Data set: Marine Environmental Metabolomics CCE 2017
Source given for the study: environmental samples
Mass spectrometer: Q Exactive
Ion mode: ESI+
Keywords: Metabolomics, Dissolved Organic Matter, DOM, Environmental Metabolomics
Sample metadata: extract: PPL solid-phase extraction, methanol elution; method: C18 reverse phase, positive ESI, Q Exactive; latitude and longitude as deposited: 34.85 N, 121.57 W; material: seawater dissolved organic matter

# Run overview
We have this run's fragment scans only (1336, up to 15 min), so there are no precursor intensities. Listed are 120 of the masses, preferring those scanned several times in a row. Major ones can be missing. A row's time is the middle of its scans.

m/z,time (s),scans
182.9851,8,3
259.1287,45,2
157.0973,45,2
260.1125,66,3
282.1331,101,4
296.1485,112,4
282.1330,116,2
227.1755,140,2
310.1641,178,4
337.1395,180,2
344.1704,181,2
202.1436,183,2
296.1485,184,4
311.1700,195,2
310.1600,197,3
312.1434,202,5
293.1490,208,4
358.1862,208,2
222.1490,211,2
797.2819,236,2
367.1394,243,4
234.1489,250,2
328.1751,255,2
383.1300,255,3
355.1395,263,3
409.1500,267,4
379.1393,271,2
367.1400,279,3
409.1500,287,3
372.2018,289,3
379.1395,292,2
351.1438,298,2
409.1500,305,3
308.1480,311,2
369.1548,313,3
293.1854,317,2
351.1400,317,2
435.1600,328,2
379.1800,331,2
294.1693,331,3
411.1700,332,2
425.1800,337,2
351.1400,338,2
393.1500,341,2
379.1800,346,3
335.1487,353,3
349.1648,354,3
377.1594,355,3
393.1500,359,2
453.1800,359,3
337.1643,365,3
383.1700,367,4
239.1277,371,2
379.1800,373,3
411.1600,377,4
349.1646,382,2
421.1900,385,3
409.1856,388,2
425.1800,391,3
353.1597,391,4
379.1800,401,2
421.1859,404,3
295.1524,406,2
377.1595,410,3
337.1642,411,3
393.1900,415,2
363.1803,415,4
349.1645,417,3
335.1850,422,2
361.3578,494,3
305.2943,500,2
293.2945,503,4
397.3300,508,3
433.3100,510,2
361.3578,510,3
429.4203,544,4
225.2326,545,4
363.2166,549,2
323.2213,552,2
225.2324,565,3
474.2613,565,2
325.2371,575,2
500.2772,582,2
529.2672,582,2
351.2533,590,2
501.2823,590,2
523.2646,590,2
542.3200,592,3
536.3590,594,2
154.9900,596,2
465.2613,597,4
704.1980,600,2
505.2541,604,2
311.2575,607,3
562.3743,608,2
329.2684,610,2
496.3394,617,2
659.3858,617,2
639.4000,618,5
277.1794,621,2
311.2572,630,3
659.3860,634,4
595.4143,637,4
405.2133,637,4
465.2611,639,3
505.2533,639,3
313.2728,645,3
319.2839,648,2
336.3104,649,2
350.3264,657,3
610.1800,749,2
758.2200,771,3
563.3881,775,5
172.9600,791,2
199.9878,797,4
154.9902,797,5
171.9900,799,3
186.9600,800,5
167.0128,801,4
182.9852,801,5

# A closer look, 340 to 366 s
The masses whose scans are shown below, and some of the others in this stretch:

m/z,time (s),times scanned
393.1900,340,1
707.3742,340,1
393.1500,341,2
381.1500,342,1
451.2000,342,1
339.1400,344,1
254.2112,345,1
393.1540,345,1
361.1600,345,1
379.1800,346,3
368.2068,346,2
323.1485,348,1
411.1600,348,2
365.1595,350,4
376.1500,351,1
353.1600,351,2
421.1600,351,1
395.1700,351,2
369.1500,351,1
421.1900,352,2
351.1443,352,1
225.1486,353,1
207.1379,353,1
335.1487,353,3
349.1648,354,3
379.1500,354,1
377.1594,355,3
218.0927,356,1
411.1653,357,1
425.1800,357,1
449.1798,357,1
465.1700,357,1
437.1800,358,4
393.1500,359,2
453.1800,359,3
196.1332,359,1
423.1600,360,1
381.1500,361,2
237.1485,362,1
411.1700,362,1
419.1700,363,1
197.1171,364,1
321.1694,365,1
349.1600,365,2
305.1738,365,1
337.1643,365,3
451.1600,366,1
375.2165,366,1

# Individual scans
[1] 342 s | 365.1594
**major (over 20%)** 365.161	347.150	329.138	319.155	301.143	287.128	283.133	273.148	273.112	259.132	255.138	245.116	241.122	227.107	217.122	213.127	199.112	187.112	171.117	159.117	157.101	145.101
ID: The ion is C19H25O7+.

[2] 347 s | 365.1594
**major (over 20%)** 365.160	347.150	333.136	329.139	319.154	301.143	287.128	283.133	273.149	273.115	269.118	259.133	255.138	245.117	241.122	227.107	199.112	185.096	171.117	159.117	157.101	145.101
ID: Precursor loses 2 H2O to 329.139, CH2O2 to 319.154, CH2O2 + H2O to 301.143, C6H12O6 to 185.096. Ion C19H25O7+, likely [M+H]+ of C19H24O7; structure open.

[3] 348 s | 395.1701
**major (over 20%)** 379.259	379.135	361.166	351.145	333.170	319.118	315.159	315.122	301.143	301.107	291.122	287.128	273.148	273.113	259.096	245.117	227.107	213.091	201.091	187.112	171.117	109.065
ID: Ion C20H27O8+, likely [M+H]+ of C20H26O8; structure open.
Ranked candidates for C20H26O8 [M+H]+: Glaucarubolone, CC1=CC(=O)C(O)C2(C)C1CC1OC(=O)C(O)C3C(C)C(O)C4(O)OCC13C42: 12%; COC1C2OC(=O)C3C2C(C)(C)OC32C3OC3C3(CC(C(C)O)C(=O)O3)C12C (in silico): 4%; none of these: 84%

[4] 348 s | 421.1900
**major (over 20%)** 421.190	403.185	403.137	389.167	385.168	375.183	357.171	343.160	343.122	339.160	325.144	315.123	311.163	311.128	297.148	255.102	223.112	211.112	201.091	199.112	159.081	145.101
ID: Likely metal adduct ion.

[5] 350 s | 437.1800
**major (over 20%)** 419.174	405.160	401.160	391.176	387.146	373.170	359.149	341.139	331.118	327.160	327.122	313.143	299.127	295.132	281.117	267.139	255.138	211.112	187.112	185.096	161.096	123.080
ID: Precursor loses 2 H2O to 401.160, CH2O2 to 391.176. Tentative composition C22H29O9+.
Ranked candidates for C22H28O9 [M+H]+: holocanthone, CC(=O)OC1C(=O)OC2CC3C(C)=CC(=O)C(O)C3(C)C3C4(O)OCC23C1C(C)C4O: 38%; none of these: 62%

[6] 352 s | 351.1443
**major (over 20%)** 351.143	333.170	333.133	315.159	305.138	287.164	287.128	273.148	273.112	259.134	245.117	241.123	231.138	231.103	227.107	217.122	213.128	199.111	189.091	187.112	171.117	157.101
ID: Precursor loses CH2O2 to 305.138, CH2O2 + H2O to 287.128. Ion C18H23O7+, likely [M+H]+ of C18H22O7; structure open.

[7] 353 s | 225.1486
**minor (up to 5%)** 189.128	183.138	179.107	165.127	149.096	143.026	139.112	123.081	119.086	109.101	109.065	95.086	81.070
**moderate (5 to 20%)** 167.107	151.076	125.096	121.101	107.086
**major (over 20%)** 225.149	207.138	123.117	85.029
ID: Ion C13H21O3+, likely [M+H]+ of C13H20O3; structure open.

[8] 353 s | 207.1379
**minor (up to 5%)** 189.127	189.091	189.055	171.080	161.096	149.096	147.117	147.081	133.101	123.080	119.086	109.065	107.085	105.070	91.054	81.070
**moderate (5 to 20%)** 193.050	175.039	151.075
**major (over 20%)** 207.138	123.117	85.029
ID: Elutes with scan 7, and the two masses fit one molecule, C13H20O3, as [M+H]+ there and [M+H-H2O]+ here. So this ion is probably C13H19O2+.

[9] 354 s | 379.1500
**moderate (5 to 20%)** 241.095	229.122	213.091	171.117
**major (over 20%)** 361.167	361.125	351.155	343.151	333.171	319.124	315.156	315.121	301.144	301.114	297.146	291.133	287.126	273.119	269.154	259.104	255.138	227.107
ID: Precursor loses CO to 351.155. Low-mass fragments fit 171.117 C13H15+. No formula scored well. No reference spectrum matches.

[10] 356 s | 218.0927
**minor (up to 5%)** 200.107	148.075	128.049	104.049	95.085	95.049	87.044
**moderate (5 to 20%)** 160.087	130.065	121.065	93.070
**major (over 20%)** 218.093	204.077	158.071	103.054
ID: Ion C11H12N3O2+, likely [M+H]+ of C11H11N3O2; structure open. Likely class: Diazanaphthalenes.
Ranked candidates for C11H11N3O2 [M+H]+: COC(=O)c1nnc2cc(C)c(C)cc2n1 (in silico): 14%; none of these: 86%

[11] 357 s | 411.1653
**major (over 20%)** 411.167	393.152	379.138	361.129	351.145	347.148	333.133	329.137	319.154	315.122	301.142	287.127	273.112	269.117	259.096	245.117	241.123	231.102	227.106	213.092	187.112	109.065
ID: Ion C20H27O9+, likely [M+H]+ of C20H26O9; structure open.

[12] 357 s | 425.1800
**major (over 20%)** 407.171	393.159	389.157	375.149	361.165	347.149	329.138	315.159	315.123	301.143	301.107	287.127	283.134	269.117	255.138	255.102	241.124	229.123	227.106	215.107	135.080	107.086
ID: Precursor loses H2O to 407.171, CH2O2 + H2O to 361.165. Ion C21H29O9+, likely [M+H]+ of C21H28O9; structure open.

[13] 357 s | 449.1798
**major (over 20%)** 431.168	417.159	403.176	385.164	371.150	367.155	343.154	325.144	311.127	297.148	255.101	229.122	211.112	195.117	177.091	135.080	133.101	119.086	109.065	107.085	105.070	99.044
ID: Precursor loses CH2O2 + H2O to 385.164. Ion C23H29O9+, likely [M+H]+ of C23H28O9; structure open.

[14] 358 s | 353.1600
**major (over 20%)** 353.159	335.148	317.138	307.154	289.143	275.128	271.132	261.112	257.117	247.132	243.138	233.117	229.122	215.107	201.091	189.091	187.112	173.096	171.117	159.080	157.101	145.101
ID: Precursor loses CH2O2 + H2O to 289.143, C6H12O6 to 173.096. Ion C18H25O7+, likely [M+H]+ of C18H24O7; structure open.

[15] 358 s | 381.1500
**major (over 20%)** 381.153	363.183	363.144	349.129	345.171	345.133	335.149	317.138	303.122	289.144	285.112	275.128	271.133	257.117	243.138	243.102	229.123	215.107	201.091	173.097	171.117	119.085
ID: Probably not a sample metabolite as such: calcium adduct ion, CaC14H31NO6S+.

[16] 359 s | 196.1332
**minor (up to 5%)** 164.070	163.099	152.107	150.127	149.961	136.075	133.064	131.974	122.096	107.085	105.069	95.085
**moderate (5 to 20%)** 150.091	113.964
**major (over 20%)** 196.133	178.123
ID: The ion is C11H18NO2+.

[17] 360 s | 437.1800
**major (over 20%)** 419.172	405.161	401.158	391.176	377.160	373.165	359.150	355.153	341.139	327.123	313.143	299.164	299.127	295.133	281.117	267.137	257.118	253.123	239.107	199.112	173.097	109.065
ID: Precursor loses C2H4O2 to 377.160, CH2O2 + H2O to 373.165, C6H12O6 to 257.118. Ion C22H29O9+, likely [M+H]+ of C22H28O9; structure open.
Ranked candidates for C22H28O9 [M+H]+: holocanthone, CC(=O)OC1C(=O)OC2CC3C(C)=CC(=O)C(O)C3(C)C3C4(O)OCC23C1C(C)C4O: 21%; CCOC(=O)C12OCC34C(CC5C(C)=C(O)C(=O)CC5(C)C3C(O)C1O)OC(=O)CC24: 4%; none of these: 75%

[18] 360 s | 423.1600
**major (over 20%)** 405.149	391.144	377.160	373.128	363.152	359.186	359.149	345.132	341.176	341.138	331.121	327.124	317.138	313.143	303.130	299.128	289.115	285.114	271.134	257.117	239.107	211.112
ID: Probably not a sample metabolite as such: calcium adduct ion, CaC16H33NO7S+.

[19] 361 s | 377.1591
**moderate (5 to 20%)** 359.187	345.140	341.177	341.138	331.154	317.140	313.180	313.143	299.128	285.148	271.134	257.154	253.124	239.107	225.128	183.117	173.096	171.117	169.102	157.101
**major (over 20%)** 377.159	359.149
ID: The ion is C20H25O7+.

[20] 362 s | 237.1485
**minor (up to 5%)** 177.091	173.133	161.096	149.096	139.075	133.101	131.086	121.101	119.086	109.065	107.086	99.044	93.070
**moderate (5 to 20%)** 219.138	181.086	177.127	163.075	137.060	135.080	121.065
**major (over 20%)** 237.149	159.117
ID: Ion C14H21O3+, likely [M+H]+ of C14H20O3; structure open.

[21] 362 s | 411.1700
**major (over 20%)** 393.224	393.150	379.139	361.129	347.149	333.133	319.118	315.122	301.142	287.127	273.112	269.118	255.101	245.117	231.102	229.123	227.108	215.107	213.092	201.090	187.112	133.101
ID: Probably not a sample metabolite as such: calcium adduct ion, CaC16H34NO6Cl+.

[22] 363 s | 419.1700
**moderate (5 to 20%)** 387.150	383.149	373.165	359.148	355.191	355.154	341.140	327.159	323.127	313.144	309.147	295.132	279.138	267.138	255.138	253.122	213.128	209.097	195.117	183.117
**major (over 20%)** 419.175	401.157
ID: Precursor loses 2 H2O to 383.149, CH2O2 to 373.165, CH2O2 + H2O to 355.154. No formula scored well. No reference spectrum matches.

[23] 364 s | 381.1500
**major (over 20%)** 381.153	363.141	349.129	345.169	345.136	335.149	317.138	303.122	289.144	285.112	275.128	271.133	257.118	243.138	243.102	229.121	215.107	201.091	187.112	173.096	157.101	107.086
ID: Probably not a sample metabolite as such: calcium adduct ion, CaC14H31NO6S+.

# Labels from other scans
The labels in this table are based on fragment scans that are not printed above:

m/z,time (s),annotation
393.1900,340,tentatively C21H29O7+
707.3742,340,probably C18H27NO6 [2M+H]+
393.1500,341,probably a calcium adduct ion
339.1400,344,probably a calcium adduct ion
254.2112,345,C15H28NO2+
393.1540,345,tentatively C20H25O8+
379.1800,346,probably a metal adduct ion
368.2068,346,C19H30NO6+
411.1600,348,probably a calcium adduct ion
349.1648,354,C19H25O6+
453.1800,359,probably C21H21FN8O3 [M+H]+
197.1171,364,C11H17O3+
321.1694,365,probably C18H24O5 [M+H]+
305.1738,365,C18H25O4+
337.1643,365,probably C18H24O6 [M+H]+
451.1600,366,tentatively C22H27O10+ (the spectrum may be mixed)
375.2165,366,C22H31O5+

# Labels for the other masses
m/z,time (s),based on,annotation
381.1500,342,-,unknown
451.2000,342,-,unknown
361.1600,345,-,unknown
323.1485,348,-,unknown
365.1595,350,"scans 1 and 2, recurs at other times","probably C19H24O7 [M+H]+ (perhaps background, or a peak's tail)"
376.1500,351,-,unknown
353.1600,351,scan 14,probably C18H24O7 [M+H]+
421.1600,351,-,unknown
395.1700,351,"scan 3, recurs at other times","probably C20H26O8 [M+H]+ (perhaps background, or a peak's tail)"
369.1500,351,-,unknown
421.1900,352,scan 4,probably a metal adduct ion
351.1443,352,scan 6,probably C18H22O7 [M+H]+
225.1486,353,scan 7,probably C13H20O3 [M+H]+
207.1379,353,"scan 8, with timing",probably [M+H-H2O]+ of the molecule that gives 225.1486 (C13H20O3)
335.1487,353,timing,probably [M+H-H2O]+ of the molecule that gives 353.1600 (C18H24O7)
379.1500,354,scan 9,unknown
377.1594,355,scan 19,C20H25O7+
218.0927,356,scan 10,probably C11H11N3O2 [M+H]+
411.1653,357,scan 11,probably C20H26O9 [M+H]+
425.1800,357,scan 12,probably C21H28O9 [M+H]+
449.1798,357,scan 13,probably C23H28O9 [M+H]+
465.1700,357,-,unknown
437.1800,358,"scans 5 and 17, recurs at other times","probably C22H28O9 [M+H]+ (perhaps background, or a peak's tail)"
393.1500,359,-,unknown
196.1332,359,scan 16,C11H18NO2+
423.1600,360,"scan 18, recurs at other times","probably a calcium adduct ion (perhaps background, or a peak's tail)"
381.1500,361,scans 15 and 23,probably a calcium adduct ion
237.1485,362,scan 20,probably C14H20O3 [M+H]+
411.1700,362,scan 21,probably a calcium adduct ion
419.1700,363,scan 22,unknown
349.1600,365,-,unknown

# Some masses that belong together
- At 351 s, 2 masses probably come from one molecule, C18H24O7: 353.1600 [M+H]+ and 335.1487 [M+H-H2O]+.
- At 353 s, 2 masses probably come from one molecule, C13H20O3: 225.1486 [M+H]+ and 207.1379 [M+H-H2O]+.